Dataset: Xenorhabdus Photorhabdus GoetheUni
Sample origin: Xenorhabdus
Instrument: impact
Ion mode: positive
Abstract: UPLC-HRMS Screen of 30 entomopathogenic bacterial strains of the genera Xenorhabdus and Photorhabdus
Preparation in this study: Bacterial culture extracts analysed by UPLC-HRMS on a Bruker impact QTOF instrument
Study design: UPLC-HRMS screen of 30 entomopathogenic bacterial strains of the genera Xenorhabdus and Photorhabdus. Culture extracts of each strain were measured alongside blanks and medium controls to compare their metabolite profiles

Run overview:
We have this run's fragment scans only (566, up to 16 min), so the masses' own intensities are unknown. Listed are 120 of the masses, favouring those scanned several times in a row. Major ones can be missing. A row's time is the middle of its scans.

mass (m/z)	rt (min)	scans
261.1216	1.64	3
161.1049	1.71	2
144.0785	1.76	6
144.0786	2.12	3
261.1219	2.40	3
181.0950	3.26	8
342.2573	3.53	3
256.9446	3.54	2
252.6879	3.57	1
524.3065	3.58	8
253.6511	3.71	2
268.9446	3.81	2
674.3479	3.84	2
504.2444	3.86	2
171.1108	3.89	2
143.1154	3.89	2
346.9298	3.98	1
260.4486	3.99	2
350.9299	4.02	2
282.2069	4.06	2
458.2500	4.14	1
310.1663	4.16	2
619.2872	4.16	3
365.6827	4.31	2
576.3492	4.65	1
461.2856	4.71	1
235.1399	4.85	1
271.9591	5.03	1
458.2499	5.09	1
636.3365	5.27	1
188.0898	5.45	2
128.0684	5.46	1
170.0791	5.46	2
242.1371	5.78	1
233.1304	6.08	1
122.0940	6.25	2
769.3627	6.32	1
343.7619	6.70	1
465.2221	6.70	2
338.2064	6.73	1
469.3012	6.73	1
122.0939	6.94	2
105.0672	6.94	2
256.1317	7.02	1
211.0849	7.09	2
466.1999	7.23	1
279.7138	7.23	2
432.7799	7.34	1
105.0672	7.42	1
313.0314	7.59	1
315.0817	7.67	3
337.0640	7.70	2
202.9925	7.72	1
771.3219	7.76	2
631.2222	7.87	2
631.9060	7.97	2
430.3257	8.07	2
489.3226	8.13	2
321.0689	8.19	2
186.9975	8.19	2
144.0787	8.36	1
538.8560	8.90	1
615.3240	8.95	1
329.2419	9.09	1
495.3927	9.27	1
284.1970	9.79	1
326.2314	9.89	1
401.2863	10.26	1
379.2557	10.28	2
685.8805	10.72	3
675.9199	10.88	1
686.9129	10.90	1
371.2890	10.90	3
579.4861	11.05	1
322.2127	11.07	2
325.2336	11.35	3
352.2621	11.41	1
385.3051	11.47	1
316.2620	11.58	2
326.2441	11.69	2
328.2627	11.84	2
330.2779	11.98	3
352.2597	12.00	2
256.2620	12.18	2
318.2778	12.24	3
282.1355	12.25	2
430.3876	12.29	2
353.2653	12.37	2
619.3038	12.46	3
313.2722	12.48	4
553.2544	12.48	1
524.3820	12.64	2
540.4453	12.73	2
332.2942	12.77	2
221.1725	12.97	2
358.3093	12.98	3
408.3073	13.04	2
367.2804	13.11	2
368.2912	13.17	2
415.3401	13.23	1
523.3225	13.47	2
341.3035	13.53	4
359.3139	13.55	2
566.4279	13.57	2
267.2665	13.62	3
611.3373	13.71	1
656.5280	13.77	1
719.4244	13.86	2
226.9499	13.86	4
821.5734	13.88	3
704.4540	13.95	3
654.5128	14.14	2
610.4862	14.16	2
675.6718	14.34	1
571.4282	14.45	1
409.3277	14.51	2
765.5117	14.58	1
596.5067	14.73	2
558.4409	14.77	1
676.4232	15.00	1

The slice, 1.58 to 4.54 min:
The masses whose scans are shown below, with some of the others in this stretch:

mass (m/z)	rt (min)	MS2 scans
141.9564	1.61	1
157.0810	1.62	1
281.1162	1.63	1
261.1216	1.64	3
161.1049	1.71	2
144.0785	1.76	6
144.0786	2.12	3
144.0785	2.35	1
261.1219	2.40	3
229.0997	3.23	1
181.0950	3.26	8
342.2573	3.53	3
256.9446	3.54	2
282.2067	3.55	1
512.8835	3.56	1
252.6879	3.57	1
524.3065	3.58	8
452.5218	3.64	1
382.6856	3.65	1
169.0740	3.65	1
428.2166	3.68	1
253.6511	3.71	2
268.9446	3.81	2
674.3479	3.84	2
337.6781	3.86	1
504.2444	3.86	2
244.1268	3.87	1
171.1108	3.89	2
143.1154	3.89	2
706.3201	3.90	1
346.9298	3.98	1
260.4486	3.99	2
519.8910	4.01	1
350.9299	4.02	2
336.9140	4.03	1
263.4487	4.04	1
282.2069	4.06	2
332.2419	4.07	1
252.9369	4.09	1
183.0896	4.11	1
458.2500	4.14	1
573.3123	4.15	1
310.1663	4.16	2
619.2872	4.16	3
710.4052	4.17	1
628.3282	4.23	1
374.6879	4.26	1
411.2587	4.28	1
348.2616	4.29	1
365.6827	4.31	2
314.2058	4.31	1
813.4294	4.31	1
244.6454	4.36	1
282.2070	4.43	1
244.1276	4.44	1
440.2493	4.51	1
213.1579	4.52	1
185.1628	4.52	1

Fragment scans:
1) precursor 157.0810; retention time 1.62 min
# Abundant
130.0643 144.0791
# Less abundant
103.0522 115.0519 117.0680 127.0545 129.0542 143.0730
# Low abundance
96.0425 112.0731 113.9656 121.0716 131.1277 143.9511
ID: Unknown.

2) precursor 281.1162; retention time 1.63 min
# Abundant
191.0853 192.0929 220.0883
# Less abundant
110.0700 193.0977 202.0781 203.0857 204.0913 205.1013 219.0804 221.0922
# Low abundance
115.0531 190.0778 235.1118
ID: [M+H]+, C18H16O3, COC1=C(c2ccccc2)C(Cc2ccccc2)OC1=O, xenofuranone [level 2].
Annotated peaks:
115.0531 = C9H7+ (C9H10O3 lost)
191.0853 = C15H11+ (C3H6O3 lost)
203.0857 = C16H11+ (C2H6O3 lost)
205.1013 = C16H13+ (C2H4O3 lost)
219.0804 = C16H11O+ (C2H6O2 lost)
235.1118 = C17H15O+ (CH2O2 lost)

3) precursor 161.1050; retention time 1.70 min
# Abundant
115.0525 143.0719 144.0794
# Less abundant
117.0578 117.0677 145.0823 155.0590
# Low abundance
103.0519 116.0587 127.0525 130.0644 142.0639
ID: Tentatively Tryptamine, NCCc1c[nH]c2ccccc12 (C10H12N2, [M+H]+). This scan alone may not settle the call. (p = 0.52).
Annotated peaks:
103.0519 = C8H7+ (C2H6N2 lost)
115.0525 = C9H7+ (CH6N2 lost)
117.0677 = C9H9+ (CH4N2 lost)
130.0644 = C9H8N+ (CH5N lost)
144.0794 = C10H10N+ (NH3 lost)
Chance of each structure for C10H12N2 [M+H]+:
Tryptamine, NCCc1c[nH]c2ccccc12, p=52%
other, p=48%

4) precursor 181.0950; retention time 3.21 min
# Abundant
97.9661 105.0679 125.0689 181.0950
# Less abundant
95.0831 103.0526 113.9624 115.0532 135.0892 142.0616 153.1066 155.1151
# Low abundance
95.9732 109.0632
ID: Tentative composition C9H13N2O2+. This scan alone may not settle the call. (p = 0.81).
Annotated peaks:
95.0831 = C7H11+ (C2H2N2O2 lost)
103.0526 = C8H7+ (CH6N2O2 lost)
105.0679 = C8H9+ (CH4N2O2 lost)
109.0632 = C7H9O+ (C2H4N2O lost)
125.0689 = C6H9N2O+ (C3H4O lost)
135.0892 = C8H11N2+ (CH2O2 lost)
181.0950 = C9H13N2O2+ (precursor)

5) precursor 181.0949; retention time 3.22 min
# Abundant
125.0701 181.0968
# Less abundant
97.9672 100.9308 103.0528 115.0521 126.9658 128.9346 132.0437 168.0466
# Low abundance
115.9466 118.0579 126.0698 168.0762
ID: Tentative composition C9H13N2O2+. This scan alone may not settle the call. (p = 0.76).
Annotated peaks:
103.0528 = C8H7+ (CH6N2O2 lost)
125.0701 = C6H9N2O+ (C3H4O lost)
132.0437 = C8H6NO+
181.0968 = C9H13N2O2+ (precursor)

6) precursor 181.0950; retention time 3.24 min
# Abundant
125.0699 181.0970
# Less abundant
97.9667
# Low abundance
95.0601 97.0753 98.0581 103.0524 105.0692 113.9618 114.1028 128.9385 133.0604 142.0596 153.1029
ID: Tentative composition C9H13N2O2+. This scan alone may not settle the call. (p = 0.81).
Annotated peaks:
95.0601 = C5H7N2+ (C4H6O2 lost)
97.0753 = C5H9N2+ (C4H4O2 lost)
98.0581 = C5H8NO+ (C4H5NO lost)
103.0524 = C8H7+ (CH6N2O2 lost)
105.0692 = C8H9+ (CH4N2O2 lost)
125.0699 = C6H9N2O+ (C3H4O lost)
181.0970 = C9H13N2O2+ (precursor)

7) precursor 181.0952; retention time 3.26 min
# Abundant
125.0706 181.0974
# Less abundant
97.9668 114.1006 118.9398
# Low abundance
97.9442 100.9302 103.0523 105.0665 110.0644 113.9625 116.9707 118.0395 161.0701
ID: Tentative composition C9H13N2O2+. This scan alone may not settle the call. (p = 0.80).
Annotated peaks:
103.0523 = C8H7+ (CH6N2O2 lost)
105.0665 = C3H9N2O2+ (C6H4 lost)
125.0706 = C6H9N2O+ (C3H4O lost)
181.0974 = C9H13N2O2+ (precursor)

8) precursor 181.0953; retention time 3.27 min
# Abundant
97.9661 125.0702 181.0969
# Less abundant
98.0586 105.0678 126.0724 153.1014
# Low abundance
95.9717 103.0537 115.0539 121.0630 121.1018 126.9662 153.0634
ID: Tentative composition C9H13N2O2+. This scan alone may not settle the call. (p = 0.80).
Annotated peaks:
98.0586 = C5H8NO+ (C4H5NO lost)
103.0537 = C8H7+ (CH6N2O2 lost)
105.0678 = C8H9+ (CH4N2O2 lost)
121.0630 = C8H9O+ (CH4N2O lost)
125.0702 = C6H9N2O+ (C3H4O lost)
153.0634 = C7H9N2O2+ (C2H4 lost)
153.1014 = C8H13N2O+ (CO lost)
181.0969 = C9H13N2O2+ (precursor)

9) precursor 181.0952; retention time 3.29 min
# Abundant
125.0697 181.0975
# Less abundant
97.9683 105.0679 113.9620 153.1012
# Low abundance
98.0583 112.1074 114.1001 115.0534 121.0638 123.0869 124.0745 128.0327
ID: Tentative composition C9H13N2O2+. This scan alone may not settle the call. (p = 0.80).
Annotated peaks:
98.0583 = C5H8NO+ (C4H5NO lost)
105.0679 = C8H9+ (CH4N2O2 lost)
121.0638 = C8H9O+ (CH4N2O lost)
124.0745 = C7H10NO+ (C2H3NO lost)
125.0697 = C6H9N2O+ (C3H4O lost)
153.1012 = C8H13N2O+ (CO lost)
181.0975 = C9H13N2O2+ (precursor)

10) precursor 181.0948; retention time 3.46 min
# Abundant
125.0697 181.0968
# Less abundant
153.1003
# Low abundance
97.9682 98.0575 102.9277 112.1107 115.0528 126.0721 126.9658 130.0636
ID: Tentative composition C9H13N2O2+. This scan alone may not settle the call. (p = 0.89).
Annotated peaks:
98.0575 = C5H8NO+ (C4H5NO lost)
125.0697 = C6H9N2O+ (C3H4O lost)
153.1003 = C8H13N2O+ (CO lost)
181.0968 = C9H13N2O2+ (precursor)

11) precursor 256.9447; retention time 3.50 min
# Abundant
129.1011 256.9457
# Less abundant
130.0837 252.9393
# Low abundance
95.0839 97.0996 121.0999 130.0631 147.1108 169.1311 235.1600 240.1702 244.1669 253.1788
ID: Unassigned.

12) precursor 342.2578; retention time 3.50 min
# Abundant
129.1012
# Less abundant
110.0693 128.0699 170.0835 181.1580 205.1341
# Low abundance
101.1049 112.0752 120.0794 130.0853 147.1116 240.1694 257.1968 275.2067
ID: By mass alone: 101.1049 C5H13N2+.

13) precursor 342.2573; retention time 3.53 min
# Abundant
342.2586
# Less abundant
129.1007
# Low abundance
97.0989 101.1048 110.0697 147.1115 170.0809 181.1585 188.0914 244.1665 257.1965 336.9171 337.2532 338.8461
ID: By mass alone: 101.1048 C5H13N2+, 97.0989 C7H13+.

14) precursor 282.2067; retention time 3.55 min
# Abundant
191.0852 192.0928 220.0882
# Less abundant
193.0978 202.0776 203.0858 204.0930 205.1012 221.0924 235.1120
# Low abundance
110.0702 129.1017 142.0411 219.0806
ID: Reads as calcium adduct ion (CaC15H32NO+). (p = 0.62)

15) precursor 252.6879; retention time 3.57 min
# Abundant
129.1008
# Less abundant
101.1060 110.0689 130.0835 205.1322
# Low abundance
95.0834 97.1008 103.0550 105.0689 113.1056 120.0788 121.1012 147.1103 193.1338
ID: Unknown.

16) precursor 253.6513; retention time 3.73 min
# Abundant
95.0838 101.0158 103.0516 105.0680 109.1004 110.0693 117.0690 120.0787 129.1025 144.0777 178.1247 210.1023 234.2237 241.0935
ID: Not annotated.

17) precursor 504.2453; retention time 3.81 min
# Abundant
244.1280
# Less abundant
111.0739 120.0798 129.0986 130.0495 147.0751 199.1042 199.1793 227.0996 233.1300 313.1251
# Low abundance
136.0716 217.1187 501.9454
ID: Likely formula C24H33N5O7 ([M+H]+, ion C24H34N5O7+). (p = 0.86). Class: Polypeptides. This scan alone may not settle the call.
Annotated peaks:
120.0798 = C8H10N+
130.0495 = C5H8NO3+
147.0751 = C5H11N2O3+
199.1793 = C11H23N2O+
227.0996 = C10H15N2O4+
233.1300 = C18H17+
244.1280 = C10H18N3O4+
Chance of each structure for C24H33N5O7 [M+H]+:
NC(=O)CCC(NC(=O)C1CCCN1C(=O)C(Cc1ccc(O)cc1)NC(=O)C1CCCN1)C(=O)O (in silico), p=17%
other, p=83%

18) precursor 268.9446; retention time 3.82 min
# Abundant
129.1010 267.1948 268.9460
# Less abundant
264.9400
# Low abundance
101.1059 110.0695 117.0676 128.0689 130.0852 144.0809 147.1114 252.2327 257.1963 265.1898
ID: Unknown.

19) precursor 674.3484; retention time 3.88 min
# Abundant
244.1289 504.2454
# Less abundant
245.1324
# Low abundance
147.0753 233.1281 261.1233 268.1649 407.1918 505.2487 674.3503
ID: Tentatively CC(N)C(=O)NC(C(=O)N1CCCC1C(=O)NC(Cc1ccc(O)cc1)C(=O)N1CCCC1C(=O)NC(CCC(N)=O)C(=O)O)C(C)C or a related isomer (C32H47N7O9, [M+H]+). (p = 0.51).
Annotated peaks:
147.0753 = C5H11N2O3+
674.3503 = C32H48N7O9+ (precursor)

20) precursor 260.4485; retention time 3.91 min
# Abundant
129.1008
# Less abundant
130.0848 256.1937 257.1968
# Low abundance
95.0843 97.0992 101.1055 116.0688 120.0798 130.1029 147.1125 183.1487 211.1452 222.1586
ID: Unknown.

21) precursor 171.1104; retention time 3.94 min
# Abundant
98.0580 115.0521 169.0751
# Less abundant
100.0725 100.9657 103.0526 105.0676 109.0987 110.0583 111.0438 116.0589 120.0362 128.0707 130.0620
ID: Unknown.

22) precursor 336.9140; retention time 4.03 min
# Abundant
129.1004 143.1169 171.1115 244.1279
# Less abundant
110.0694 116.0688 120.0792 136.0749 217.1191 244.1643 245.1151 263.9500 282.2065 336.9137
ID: By mass alone: 116.0688 C5H10NO2+.

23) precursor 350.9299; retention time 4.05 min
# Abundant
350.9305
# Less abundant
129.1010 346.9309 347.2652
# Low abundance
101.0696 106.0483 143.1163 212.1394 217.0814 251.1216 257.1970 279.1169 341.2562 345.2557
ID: By mass alone: 106.0483 C3H8NO3+, 101.0696 C4H9N2O+.

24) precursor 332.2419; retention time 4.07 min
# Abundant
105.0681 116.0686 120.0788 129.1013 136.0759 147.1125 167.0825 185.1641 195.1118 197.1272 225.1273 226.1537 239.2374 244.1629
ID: By mass alone: 116.0686 C5H10NO2+.

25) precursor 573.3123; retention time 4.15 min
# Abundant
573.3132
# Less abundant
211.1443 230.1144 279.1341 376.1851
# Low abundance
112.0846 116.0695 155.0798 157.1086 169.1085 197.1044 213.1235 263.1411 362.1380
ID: Likely formula C27H40N8O6 ([M+H]+, ion C27H41N8O6+). This scan alone may not settle the call. (p = 0.70).
Annotated peaks:
112.0846 = C5H10N3+
116.0695 = C5H10NO2+
155.0798 = C7H11N2O2+
197.1044 = C13H13N2+
573.3132 = C27H41N8O6+ (precursor)

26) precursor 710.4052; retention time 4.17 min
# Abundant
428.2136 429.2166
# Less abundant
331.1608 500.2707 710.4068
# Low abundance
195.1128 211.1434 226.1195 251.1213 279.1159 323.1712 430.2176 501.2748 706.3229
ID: Tentative composition C33H56N7O10+. (p = 0.60).
Annotated peaks:
226.1195 = C15H16NO+
710.4068 = C33H56N7O10+ (precursor)

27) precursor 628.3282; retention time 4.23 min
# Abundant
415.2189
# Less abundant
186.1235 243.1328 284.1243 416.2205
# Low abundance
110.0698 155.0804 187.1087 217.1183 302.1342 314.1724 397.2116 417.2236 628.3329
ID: Likely formula C27H45N7O10 ([M+H]+, ion C27H46N7O10+). (p = 0.94).
Annotated peaks:
110.0698 = C5H8N3+
155.0804 = C7H11N2O2+
Chance of each structure for C27H45N7O10 [M+H]+:
CCC(C)C(NC(=O)C(CCC(=O)O)NC(=O)CNC(=O)C1CCCN1C(=O)C(NC(=O)C(N)CC(N)=O)C(C)C)C(=O)O (in silico), p=8%
CC(C)CC(NC(=O)C(CCC(=O)O)NC(=O)CNC(=O)C1CCCN1C(=O)C(NC(=O)C(N)CC(N)=O)C(C)C)C(=O)O (in silico), p=3%
other, p=89%

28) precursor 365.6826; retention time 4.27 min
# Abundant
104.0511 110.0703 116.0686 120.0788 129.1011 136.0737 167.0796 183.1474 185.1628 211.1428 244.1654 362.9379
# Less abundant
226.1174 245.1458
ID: By mass alone: 116.0686 C5H10NO2+.

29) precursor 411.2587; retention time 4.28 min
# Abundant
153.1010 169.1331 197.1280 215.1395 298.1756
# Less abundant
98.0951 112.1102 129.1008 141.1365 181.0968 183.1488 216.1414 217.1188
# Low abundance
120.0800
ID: Likely formula C20H34N4O5 ([M+H]+, ion C20H35N4O5+). (p = 0.84).
Annotated peaks:
98.0951 = C6H12N+
112.1102 = C7H14N+
120.0800 = C8H10N+
129.1008 = C6H13N2O+
141.1365 = C8H17N2+
153.1010 = C8H13N2O+
169.1331 = C9H17N2O+
181.0968 = C9H13N2O2+
183.1488 = C10H19N2O+
197.1280 = C10H17N2O2+

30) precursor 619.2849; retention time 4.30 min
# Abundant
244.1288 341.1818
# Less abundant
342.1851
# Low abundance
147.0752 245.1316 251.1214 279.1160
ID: Likely formula C29H42N6O7S ([M+H]+, ion C29H43N6O7S+). (p = 0.88). Class: Polypeptides. This scan alone may not settle the call.
Annotated peaks:
147.0752 = C5H11N2O3+
Chance of each structure for C29H42N6O7S [M+H]+:
CSCCC(N)C(=O)NC(Cc1ccccc1)C(=O)N1CCCC1C(=O)N1CCCC1C(=O)NC(CCC(N)=O)C(=O)O (in silico), p=18%
other, p=82%

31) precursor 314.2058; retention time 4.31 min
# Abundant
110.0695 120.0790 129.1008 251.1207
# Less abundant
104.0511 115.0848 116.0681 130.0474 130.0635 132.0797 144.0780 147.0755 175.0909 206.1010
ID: Tentative composition C15H28N3O4+. This scan alone may not settle the call. (p = 0.76).
Annotated peaks:
110.0695 = C5H8N3+
115.0848 = C5H11N2O+ (C10H17NO3 lost)
116.0681 = C5H10NO2+ (C10H18N2O2 lost)
120.0790 = C8H10N+ (C7H18N2O4 lost)
129.1008 = C6H13N2O+ (C9H15NO3 lost)
130.0474 = C5H8NO3+ (C10H20N2O lost)
130.0635 = C9H8N+
132.0797 = C9H10N+
144.0780 = C10H10N+
147.0755 = C5H11N2O3+ (C10H17NO lost)

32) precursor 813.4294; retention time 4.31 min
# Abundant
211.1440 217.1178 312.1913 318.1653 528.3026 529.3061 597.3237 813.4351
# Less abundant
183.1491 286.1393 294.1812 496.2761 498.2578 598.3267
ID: Likely formula C36H60N8O13 ([M+H]+, ion C36H61N8O13+). (p = 0.81).
Annotated peaks:
183.1491 = C10H19N2O+
813.4351 = C36H61N8O13+ (precursor)

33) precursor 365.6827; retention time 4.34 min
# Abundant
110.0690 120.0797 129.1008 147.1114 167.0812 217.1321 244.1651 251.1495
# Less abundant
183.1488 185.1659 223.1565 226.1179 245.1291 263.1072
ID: Unknown.

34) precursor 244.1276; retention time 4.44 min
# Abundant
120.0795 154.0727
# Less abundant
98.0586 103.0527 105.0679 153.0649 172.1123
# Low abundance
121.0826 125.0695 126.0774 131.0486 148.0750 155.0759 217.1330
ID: Tentative composition C10H18N3O4+. May be an in-source fragment. (p = 0.85).
Annotated peaks:
98.0586 = C5H8NO+ (C5H10N2O3 lost)
103.0527 = C8H7+
105.0679 = C8H9+ (C2H9N3O4 lost)
120.0795 = C8H10N+ (C2H8N2O4 lost)
125.0695 = C6H9N2O+ (C4H9NO3 lost)
131.0486 = C9H7O+
148.0750 = C9H10NO+
153.0649 = C7H9N2O2+ (C3H9NO2 lost)

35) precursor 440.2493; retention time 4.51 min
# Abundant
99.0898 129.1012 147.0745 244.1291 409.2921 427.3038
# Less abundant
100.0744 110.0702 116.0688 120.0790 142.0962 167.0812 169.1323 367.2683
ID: Likely formula C20H33N5O6 ([M+H]+, ion C20H34N5O6+). This scan alone may not settle the call. (p = 0.92).
Annotated peaks:
99.0898 = C5H11N2+
100.0744 = C5H10NO+
110.0702 = C5H8N3+
116.0688 = C5H10NO2+
120.0790 = C8H10N+
129.1012 = C6H13N2O+
142.0962 = C6H12N3O+
147.0745 = C5H11N2O3+
167.0812 = C8H11N2O2+
169.1323 = C9H17N2O+
Chance of each structure for C20H33N5O6 [M+H]+:
CC(C)C(NC(=O)C1CCCN1)C(=O)N1CCCC1C(=O)NC(CCC(N)=O)C(=O)O (in silico), p=21%
other, p=79%

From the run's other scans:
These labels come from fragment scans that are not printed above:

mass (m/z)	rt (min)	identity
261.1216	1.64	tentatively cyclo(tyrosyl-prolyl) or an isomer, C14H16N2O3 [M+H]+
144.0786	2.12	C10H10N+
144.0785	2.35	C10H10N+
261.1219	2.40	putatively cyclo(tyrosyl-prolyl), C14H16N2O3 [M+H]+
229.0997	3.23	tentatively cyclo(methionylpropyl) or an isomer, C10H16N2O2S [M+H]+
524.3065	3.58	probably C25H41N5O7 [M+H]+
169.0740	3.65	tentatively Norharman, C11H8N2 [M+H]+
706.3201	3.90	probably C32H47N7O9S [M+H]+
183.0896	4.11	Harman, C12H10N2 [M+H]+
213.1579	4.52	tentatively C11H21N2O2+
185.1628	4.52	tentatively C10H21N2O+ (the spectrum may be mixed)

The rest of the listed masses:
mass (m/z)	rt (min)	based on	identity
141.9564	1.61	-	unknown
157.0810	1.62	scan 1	unknown
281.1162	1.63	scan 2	putatively xenofuranone, C18H16O3 [M+H]+
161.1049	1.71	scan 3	tentatively Tryptamine, C10H12N2 [M+H]+
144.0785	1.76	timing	probably [M+H-NH3]+ of the molecule that gives 161.1049 (tentatively Tryptamine)
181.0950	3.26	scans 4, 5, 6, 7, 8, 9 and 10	tentatively C9H13N2O2+
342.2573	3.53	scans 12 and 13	unknown
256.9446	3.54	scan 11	unknown
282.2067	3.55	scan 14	probably a calcium adduct ion
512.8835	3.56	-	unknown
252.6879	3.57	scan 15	unknown
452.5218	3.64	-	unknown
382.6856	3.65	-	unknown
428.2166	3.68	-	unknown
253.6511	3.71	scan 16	unknown
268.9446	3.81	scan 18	unknown
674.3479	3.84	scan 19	tentatively CC(N)C(=O)NC(C(=O)N1CCCC1C(=O)NC(Cc1ccc(O)cc1)C(=O)N1CCCC1C(=O)NC(CCC(N)=O)C(=O)O)C(C)C or an isomer, C32H47N7O9 [M+H]+
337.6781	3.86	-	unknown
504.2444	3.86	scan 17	probably C24H33N5O7 [M+H]+
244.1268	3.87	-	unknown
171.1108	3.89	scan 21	unknown
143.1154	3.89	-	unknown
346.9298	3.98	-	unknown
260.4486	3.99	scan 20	unknown
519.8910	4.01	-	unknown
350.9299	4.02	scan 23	unknown
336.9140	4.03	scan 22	unknown
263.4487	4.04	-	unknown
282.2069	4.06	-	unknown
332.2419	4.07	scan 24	unknown
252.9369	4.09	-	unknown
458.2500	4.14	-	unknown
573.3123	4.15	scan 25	probably C27H40N8O6 [M+H]+
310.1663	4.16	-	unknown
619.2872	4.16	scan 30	probably C29H42N6O7S [M+H]+
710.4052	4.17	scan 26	tentatively C33H56N7O10+
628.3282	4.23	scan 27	probably C27H45N7O10 [M+H]+
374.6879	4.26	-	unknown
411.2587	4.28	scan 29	probably C20H34N4O5 [M+H]+
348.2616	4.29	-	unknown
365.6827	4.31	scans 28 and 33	unknown
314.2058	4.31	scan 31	tentatively C15H28N3O4+
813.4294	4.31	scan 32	probably C36H60N8O13 [M+H]+
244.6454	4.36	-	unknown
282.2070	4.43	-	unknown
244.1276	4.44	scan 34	tentatively C10H18N3O4+
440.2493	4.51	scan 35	probably C20H33N5O6 [M+H]+

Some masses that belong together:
- At 1.71 min, 2 masses probably come from one molecule, tentatively Tryptamine (C10H12N2): 161.1049 [M+H]+ and 144.0785 [M+H-NH3]+.